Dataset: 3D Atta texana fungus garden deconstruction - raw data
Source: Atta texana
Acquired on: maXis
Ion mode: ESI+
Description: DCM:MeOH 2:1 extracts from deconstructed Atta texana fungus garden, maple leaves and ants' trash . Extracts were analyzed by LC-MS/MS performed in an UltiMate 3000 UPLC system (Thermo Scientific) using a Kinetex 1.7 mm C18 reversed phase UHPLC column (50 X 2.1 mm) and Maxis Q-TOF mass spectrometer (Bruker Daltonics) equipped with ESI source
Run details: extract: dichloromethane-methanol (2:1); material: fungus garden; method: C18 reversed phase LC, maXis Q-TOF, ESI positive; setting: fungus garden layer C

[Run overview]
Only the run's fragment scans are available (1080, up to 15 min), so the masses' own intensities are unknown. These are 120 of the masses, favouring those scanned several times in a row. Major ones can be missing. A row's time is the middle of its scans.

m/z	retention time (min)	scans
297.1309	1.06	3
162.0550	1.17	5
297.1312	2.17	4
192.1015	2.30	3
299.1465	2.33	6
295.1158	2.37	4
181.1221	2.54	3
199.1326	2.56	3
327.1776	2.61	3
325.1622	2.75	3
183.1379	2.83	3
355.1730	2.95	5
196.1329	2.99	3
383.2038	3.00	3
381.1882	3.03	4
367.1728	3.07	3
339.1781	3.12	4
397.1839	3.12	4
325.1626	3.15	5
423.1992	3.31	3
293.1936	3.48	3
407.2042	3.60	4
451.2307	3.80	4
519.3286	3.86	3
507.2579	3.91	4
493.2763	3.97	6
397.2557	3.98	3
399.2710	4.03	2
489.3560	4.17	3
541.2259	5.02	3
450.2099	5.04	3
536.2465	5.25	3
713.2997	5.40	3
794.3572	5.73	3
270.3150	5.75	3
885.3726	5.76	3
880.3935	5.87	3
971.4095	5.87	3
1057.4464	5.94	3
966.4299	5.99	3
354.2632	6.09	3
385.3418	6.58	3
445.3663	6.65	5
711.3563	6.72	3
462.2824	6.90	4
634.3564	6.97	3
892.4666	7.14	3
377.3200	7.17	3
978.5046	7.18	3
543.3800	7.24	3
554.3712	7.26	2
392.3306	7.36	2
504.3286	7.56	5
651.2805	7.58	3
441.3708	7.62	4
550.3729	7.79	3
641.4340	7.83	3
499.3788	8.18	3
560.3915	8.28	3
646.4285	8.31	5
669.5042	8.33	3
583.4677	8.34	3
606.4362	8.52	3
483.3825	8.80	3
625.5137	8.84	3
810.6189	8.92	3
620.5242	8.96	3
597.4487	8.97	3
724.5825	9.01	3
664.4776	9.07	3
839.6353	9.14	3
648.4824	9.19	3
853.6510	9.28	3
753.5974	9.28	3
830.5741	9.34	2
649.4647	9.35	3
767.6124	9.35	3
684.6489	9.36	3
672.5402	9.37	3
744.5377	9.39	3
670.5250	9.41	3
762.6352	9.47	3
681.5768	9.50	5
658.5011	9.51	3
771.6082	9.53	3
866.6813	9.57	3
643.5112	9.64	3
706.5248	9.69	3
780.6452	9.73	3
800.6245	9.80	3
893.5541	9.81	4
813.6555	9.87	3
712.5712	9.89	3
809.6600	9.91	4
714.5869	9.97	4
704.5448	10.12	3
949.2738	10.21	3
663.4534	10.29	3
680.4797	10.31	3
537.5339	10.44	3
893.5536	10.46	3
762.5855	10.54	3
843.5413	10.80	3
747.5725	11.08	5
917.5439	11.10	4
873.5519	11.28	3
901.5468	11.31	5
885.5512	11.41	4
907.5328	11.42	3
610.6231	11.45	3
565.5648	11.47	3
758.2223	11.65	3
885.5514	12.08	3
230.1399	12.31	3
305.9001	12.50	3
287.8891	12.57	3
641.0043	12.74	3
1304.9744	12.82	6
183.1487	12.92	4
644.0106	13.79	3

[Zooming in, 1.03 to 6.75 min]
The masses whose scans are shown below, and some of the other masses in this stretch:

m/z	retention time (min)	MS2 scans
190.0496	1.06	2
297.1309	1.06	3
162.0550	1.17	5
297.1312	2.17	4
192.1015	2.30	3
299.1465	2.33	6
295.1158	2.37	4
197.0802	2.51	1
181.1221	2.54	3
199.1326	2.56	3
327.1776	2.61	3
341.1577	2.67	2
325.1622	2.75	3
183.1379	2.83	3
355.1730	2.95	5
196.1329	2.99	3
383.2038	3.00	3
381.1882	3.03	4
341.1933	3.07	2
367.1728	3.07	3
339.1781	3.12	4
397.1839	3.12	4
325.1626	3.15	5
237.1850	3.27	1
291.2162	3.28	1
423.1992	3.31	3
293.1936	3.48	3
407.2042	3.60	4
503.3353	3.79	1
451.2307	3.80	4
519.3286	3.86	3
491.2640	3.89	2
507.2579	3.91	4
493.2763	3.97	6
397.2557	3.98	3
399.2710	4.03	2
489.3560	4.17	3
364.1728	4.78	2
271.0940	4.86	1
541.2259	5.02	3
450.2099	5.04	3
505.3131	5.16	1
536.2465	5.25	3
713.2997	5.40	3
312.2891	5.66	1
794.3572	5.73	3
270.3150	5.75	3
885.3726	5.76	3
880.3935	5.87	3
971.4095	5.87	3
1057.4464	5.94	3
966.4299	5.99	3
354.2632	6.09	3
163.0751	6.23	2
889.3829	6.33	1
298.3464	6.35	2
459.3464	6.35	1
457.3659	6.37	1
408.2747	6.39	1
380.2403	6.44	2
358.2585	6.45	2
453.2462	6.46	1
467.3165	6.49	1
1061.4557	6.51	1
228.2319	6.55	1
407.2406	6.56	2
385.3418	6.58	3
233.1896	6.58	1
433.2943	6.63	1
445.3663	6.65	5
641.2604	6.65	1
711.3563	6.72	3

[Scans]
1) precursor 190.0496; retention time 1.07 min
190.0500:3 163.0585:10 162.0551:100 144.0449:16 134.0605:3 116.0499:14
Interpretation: The ion is C10H8NO3+. Confidence 1.00. Likely class: Quinolines and derivatives.
Peak formulas, by exact mass:
116.0499: C8H6N+ (loss of C2H2O3)
144.0449: C9H6NO+ (loss of CH2O2)
162.0551: C9H8NO2+ (loss of CO)
190.0500: C10H8NO3+ (precursor)

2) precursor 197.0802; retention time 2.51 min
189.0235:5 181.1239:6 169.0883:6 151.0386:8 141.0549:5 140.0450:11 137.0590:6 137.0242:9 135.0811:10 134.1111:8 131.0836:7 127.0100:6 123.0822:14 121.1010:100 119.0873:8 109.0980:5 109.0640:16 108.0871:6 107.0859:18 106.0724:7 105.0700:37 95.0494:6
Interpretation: The ion is C10H13O4+. Confidence 0.99.
Peak formulas, by exact mass:
95.0494: C6H7O+ (loss of C4H6O3)
105.0700: C8H9+ (loss of C2H4O4)
107.0859: C8H11+ (loss of C2H2O4)
109.0640: C7H9O+ (loss of C3H4O3)
135.0811: C9H11O+ (loss of CH2O3)
137.0242: C7H5O3+ (loss of C3H8O)
137.0590: C8H9O2+ (loss of C2H4O2)
141.0549: C7H9O3+ (loss of C3H4O)
151.0386: C8H7O3+ (loss of C2H6O)
Possible structures for C10H12O4 [M+H]+ (probability):
Cantharidin, CC12C(=O)OC(=O)C1(C)C1CCC2O1: 0.25
1,4-dimethyl-5,10-dioxatricyclo[5.3.0.04,8]decane-6,9-dione, CC12CCC3(C)OC(=O)C1C3C(=O)O2: 0.05
other: 0.70

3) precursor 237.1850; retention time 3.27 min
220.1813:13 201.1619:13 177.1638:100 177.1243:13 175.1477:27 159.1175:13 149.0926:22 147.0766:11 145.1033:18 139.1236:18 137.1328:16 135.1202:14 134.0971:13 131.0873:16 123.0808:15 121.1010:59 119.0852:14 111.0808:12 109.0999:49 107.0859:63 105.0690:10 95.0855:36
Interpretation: Likely formula C15H24O2 ([M+H]+, ion C15H25O2+). Confidence 0.91.
Peak formulas, by exact mass:
95.0855: C7H11+ (loss of C8H14O2)
105.0690: C8H9+ (loss of C7H16O2)
107.0859: C8H11+ (loss of C7H14O2)
111.0808: C7H11O+ (loss of C8H14O)
119.0852: C9H11+ (loss of C6H14O2)
121.1010: C9H13+ (loss of C6H12O2)
123.0808: C8H11O+ (loss of C7H14O)
137.1328: C10H17+ (loss of C5H8O2)
159.1175: C12H15+
175.1477: C13H19+ (loss of C2H6O2)
177.1638: C13H21+ (loss of C2H4O2)
220.1813: C15H24O+•

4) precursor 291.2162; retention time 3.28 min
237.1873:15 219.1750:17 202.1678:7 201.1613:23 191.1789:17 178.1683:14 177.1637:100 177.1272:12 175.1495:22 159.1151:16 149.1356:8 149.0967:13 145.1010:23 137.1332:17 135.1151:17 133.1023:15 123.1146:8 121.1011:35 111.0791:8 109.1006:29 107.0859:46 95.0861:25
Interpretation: Likely formula C15H30O5 ([M+H]+, ion C15H31O5+). Confidence 0.95.
Peak formulas, by exact mass:
95.0861: C7H11+
107.0859: C8H11+
109.1006: C8H13+
121.1011: C9H13+
137.1332: C10H17+
145.1010: C11H13+
149.0967: C10H13O+
177.1272: C12H17O+
177.1637: C13H21+
191.1789: C14H23+
219.1750: C15H23O+

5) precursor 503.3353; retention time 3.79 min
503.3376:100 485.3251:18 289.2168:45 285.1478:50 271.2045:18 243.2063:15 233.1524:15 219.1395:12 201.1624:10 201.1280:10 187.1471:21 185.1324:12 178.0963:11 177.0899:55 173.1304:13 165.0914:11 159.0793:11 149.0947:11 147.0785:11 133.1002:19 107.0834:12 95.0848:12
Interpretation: The ion is C30H47O6+. Confidence 0.96.
Peak formulas, by exact mass:
95.0848: C7H11+
133.1002: C10H13+
165.0914: C10H13O2+
177.0899: C11H13O2+
185.1324: C14H17+
187.1471: C14H19+
201.1280: C14H17O+
233.1524: C15H21O2+
271.2045: C19H27O+
285.1478: C18H21O3+
289.2168: C19H29O2+
485.3251: C30H45O5+ (loss of H2O)
503.3376: C30H47O6+ (precursor)

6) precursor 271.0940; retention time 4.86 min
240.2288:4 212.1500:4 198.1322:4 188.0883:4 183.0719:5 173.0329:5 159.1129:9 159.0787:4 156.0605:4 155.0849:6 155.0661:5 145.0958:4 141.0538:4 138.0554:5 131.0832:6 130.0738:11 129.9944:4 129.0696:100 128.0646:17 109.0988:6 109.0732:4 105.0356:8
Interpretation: The ion is C14H16NaO4+. Confidence 0.93.
Peak formulas, by exact mass:
129.0696: C10H9+ (loss of C4H7NaO4)
155.0849: C12H11+ (loss of C2H5NaO4)
159.0787: C9H12NaO+ (loss of C5H4O3)

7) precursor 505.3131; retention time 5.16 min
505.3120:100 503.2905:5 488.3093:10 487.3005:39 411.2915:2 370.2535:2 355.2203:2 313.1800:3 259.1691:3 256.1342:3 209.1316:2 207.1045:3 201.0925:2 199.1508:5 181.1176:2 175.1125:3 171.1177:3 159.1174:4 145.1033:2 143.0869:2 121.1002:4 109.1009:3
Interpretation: The ion is C27H46NaO7+. Confidence 0.93.
Peak formulas, by exact mass:
109.1009: C8H13+
121.1002: C9H13+
159.1174: C12H15+
171.1177: C13H15+
175.1125: C12H15O+
209.1316: C16H17+
259.1691: C17H23O2+
487.3005: C27H44NaO6+ (loss of H2O)
488.3093: C27H45NaO6+•
505.3120: C27H46NaO7+ (precursor)

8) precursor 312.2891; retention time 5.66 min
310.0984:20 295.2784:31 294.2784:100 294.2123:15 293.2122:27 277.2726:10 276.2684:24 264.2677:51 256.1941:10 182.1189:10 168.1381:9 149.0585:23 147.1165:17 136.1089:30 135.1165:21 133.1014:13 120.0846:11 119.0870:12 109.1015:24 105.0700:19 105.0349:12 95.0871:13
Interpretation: The ion is C19H38NO2+. Confidence 0.99.
Peak formulas, by exact mass:
105.0700: C8H9+
109.1015: C8H13+
133.1014: C10H13+
135.1165: C10H15+
147.1165: C11H15+
168.1381: C10H18NO+ (loss of C9H20O)
264.2677: C18H34N+ (loss of CH4O2)
276.2684: C19H34N+ (loss of 2 H2O)
294.2784: C19H36NO+ (loss of H2O)

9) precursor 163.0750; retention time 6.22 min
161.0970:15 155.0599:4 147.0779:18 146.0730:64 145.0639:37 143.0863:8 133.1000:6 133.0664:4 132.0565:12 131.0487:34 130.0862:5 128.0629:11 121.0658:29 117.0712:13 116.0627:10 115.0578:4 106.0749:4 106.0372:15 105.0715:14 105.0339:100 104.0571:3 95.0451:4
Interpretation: The ion is C10H11O2+. Confidence 1.00.
Peak formulas, by exact mass:
105.0339: C7H5O+ (loss of C3H6O)
116.0627: C9H8+•
128.0629: C10H8+•
131.0487: C9H7O+ (loss of CH4O)
132.0565: C9H8O+•
145.0639: C10H9O+ (loss of H2O)
146.0730: C10H10O+•

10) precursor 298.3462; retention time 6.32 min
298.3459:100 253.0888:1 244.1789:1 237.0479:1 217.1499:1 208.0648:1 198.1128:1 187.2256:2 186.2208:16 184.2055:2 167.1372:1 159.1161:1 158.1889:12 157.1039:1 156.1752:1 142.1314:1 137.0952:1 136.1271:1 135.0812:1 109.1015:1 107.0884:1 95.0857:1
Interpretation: The ion is C20H44N+. A better scan would help confirm this. Confidence 0.93.
Peak formulas, by exact mass:
156.1752: C10H22N+ (loss of C10H22)
184.2055: C12H26N+ (loss of C8H18)
186.2208: C12H28N+ (loss of C8H16)
298.3459: C20H44N+ (precursor)

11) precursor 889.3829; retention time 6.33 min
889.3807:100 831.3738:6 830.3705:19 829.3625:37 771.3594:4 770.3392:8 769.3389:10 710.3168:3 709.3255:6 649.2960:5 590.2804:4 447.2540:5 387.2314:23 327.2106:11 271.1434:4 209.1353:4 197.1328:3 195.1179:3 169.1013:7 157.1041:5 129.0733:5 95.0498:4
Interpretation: Ion formula probably C43H62NaO18+. Confidence 0.60.
Peak formulas, by exact mass:
95.0498: C6H7O+
169.1013: C13H13+
197.1328: C15H17+
327.2106: C25H27+
387.2314: C27H31O2+
649.2960: C35H46NaO10+
889.3807: C43H62NaO18+ (precursor)

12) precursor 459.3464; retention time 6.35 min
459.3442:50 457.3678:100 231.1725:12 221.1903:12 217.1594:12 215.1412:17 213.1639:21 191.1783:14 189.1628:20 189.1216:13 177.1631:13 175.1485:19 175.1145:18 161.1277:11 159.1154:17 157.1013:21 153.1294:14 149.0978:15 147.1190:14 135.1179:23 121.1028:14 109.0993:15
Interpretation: The ion is C29H47O4+. A better scan would help confirm this.

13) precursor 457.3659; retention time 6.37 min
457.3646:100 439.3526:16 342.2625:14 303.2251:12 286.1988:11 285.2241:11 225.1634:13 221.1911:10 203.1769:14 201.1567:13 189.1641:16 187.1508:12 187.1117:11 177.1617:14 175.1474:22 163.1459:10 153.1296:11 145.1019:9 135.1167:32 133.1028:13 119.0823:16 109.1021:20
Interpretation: The ion is C30H49O3+.

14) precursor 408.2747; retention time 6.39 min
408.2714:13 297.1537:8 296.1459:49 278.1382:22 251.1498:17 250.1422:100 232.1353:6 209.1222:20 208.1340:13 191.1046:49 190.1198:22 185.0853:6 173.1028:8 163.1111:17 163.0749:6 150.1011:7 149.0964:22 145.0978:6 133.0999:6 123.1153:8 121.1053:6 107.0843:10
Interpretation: Likely formula C23H37NO5 ([M+H]+, ion C23H38NO5+).

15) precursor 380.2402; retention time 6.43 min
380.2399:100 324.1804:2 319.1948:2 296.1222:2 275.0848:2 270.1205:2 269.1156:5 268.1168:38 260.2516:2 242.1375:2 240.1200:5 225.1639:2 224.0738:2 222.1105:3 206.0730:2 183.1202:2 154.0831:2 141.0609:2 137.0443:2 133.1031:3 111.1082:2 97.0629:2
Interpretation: Ion formula probably C19H35NNaO5+.

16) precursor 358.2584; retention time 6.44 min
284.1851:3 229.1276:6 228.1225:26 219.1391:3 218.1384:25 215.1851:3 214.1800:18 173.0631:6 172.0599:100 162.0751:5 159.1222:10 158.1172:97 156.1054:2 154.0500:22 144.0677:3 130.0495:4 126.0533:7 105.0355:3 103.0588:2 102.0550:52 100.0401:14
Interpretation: Likely formula C19H35NO5 ([M+H]+, ion C19H36NO5+). Confidence 0.87. Likely class: Carboxylic acids and derivatives.
Peak formulas, by exact mass:
100.0401: C4H6NO2+
102.0550: C4H8NO2+
154.0500: C7H8NO3+
158.1172: C8H16NO2+
162.0751: C6H12NO4+ (loss of C13H24O)
172.0599: C7H10NO4+ (loss of C12H26O)
214.1800: C12H24NO2+ (loss of C7H12O3)
218.1384: C10H20NO4+ (loss of C9H16O)
228.1225: C11H18NO4+ (loss of C8H18O)

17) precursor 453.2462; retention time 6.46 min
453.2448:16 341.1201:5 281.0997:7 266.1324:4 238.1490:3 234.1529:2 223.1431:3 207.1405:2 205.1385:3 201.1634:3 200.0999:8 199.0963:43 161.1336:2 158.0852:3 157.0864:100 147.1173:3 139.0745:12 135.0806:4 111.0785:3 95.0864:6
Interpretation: Likely formula C22H38O8 ([M+Na]+, ion C22H38NaO8+). Confidence 0.82.
Peak formulas, by exact mass:
95.0864: C7H11+
135.0806: C9H11O+
139.0745: C8H11O2+
157.0864: C8H13O3+
199.0963: C10H15O4+
281.0997: C12H18NaO6+ (loss of C10H20O2)
341.1201: C14H22NaO8+ (loss of C8H16)
453.2448: C22H38NaO8+ (precursor)

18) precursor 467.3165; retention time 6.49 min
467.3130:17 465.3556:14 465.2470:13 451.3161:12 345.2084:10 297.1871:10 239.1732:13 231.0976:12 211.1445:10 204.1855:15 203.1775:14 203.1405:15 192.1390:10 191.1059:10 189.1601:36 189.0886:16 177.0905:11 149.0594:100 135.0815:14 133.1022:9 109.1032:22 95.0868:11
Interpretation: Ion formula probably C30H43O4+. A better scan would help confirm this.

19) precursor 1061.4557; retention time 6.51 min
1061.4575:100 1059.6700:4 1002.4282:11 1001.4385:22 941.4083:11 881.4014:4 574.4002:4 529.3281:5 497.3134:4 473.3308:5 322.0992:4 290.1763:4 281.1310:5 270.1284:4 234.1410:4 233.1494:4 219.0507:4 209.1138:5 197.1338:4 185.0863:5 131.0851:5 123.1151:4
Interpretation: Precursor loses C2H4O2 to 1001.4385. Small ions: 131.0851 C10H11+. No confident formula. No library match.

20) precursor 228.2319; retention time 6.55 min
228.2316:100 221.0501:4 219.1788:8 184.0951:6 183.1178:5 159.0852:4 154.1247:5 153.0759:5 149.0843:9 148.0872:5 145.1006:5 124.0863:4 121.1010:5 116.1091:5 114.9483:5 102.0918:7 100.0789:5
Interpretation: Ion formula probably C14H30NO+. A better scan would help confirm this.

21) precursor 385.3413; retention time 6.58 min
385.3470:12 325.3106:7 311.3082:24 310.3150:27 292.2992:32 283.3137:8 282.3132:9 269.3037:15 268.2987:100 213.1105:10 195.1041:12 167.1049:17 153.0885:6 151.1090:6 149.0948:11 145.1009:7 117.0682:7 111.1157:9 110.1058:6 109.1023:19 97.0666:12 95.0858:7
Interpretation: Ion formula probably C22H45N2O3+. A better scan would help confirm this.

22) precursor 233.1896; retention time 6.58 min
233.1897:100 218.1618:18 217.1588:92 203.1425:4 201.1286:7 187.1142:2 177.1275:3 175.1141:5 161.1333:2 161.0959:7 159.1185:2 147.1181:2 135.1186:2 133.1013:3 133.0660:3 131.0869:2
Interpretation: Likely formula C16H24O ([M+H]+, ion C16H25O+). A better scan would help confirm this. Confidence 0.80.
Peak formulas, by exact mass:
161.0959: C11H13O+ (loss of C5H12)
203.1425: C14H19O+ (loss of C2H6)
217.1588: C15H21O+ (loss of CH4)
233.1897: C16H25O+ (precursor)

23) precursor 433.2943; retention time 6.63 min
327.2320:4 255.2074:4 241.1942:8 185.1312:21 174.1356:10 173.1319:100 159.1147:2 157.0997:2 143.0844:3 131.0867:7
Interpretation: Ion formula probably C26H41O5+. A better scan would help confirm this. Confidence 0.82.
Peak formulas, by exact mass:
173.1319: C13H17+
241.1942: C18H25+ (loss of C8H16O5)
Possible structures for C26H40O5 [M+H]+ (probability):
CC(C)c1ccc2c(c1)CCC1C(C)(C(=O)OCCOCCOCCO)CCCC21C: 0.10
Simvastatin 4'-Methyl Ether, CCC(C)(C)C(=O)OC1CC(C)C=C2C=CC(C)C(CCC3CC(OC)CC(=O)O3)C21: 0.07
CCC(C)(C)C(=O)OC1CC(C)C=C2C=CC(C)C(CCC3CC(O)C(C)C(=O)O3)C21: 0.05
other: 0.78

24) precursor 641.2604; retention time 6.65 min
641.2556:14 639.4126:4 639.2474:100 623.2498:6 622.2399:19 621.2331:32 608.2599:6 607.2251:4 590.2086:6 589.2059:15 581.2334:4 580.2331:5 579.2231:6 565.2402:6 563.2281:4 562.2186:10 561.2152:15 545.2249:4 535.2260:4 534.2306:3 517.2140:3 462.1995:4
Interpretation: Ion formula probably C35H37N4O8+.

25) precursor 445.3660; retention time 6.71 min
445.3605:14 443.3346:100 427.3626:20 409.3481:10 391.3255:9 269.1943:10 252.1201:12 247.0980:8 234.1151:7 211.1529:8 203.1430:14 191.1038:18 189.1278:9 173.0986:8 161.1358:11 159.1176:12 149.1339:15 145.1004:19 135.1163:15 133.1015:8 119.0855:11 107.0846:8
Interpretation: Ion formula probably C29H49O3+. Some main peaks are unassigned, so the spectrum may be mixed.

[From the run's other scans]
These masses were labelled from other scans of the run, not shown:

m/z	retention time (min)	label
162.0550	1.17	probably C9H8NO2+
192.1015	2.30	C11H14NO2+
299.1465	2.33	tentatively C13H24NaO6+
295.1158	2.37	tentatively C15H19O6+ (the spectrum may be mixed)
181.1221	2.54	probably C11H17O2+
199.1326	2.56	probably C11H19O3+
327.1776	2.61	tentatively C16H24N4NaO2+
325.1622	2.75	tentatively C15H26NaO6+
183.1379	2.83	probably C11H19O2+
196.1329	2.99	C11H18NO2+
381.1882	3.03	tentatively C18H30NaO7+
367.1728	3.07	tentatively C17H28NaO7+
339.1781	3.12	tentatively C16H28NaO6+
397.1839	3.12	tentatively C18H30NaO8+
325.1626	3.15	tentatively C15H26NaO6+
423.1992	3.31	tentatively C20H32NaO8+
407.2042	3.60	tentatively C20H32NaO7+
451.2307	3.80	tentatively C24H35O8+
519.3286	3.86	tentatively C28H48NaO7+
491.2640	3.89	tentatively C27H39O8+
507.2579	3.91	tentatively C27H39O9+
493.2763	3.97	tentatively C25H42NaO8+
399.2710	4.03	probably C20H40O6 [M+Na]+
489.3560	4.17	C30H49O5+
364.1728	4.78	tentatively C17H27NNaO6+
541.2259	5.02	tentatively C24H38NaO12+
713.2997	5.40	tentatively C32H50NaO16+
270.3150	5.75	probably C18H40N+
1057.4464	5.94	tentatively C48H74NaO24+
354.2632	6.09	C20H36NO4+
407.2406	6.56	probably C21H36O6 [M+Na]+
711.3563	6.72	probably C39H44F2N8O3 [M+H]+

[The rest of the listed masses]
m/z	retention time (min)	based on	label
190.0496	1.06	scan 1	C10H8NO3+
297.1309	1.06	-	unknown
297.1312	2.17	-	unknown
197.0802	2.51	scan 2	C10H13O4+
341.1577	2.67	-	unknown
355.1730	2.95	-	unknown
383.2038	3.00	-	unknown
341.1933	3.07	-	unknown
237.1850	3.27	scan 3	probably C15H24O2 [M+H]+
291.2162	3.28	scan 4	probably C15H30O5 [M+H]+
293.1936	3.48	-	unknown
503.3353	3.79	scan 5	C30H47O6+
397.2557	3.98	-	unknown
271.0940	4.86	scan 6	C14H16NaO4+
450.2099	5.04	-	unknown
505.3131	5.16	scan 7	C27H46NaO7+
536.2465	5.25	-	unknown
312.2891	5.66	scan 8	C19H38NO2+
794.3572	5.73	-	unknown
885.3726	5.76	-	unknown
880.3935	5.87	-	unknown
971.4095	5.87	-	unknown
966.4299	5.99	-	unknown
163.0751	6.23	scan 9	C10H11O2+
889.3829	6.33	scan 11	tentatively C43H62NaO18+
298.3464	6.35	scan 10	probably C20H44N+
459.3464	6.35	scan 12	probably C29H47O4+
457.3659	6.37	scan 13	probably C30H49O3+
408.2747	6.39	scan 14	probably C23H37NO5 [M+H]+
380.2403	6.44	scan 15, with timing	probably [M+Na]+ of the molecule that gives 358.2585 (C19H35NO5)
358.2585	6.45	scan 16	probably C19H35NO5 [M+H]+
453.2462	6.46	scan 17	probably C22H38O8 [M+Na]+
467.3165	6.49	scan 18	tentatively C30H43O4+
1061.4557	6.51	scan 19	unknown
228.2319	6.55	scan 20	tentatively C14H30NO+
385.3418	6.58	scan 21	tentatively C22H45N2O3+
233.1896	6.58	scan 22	probably C16H24O [M+H]+
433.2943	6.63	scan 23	tentatively C26H41O5+
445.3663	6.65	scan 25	tentatively C29H49O3+ (the spectrum may be mixed)
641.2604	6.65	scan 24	tentatively C35H37N4O8+

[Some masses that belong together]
- At 6.45 min, 2 masses probably come from one molecule, C19H35NO5: 358.2585 [M+H]+ and 380.2403 [M+Na]+.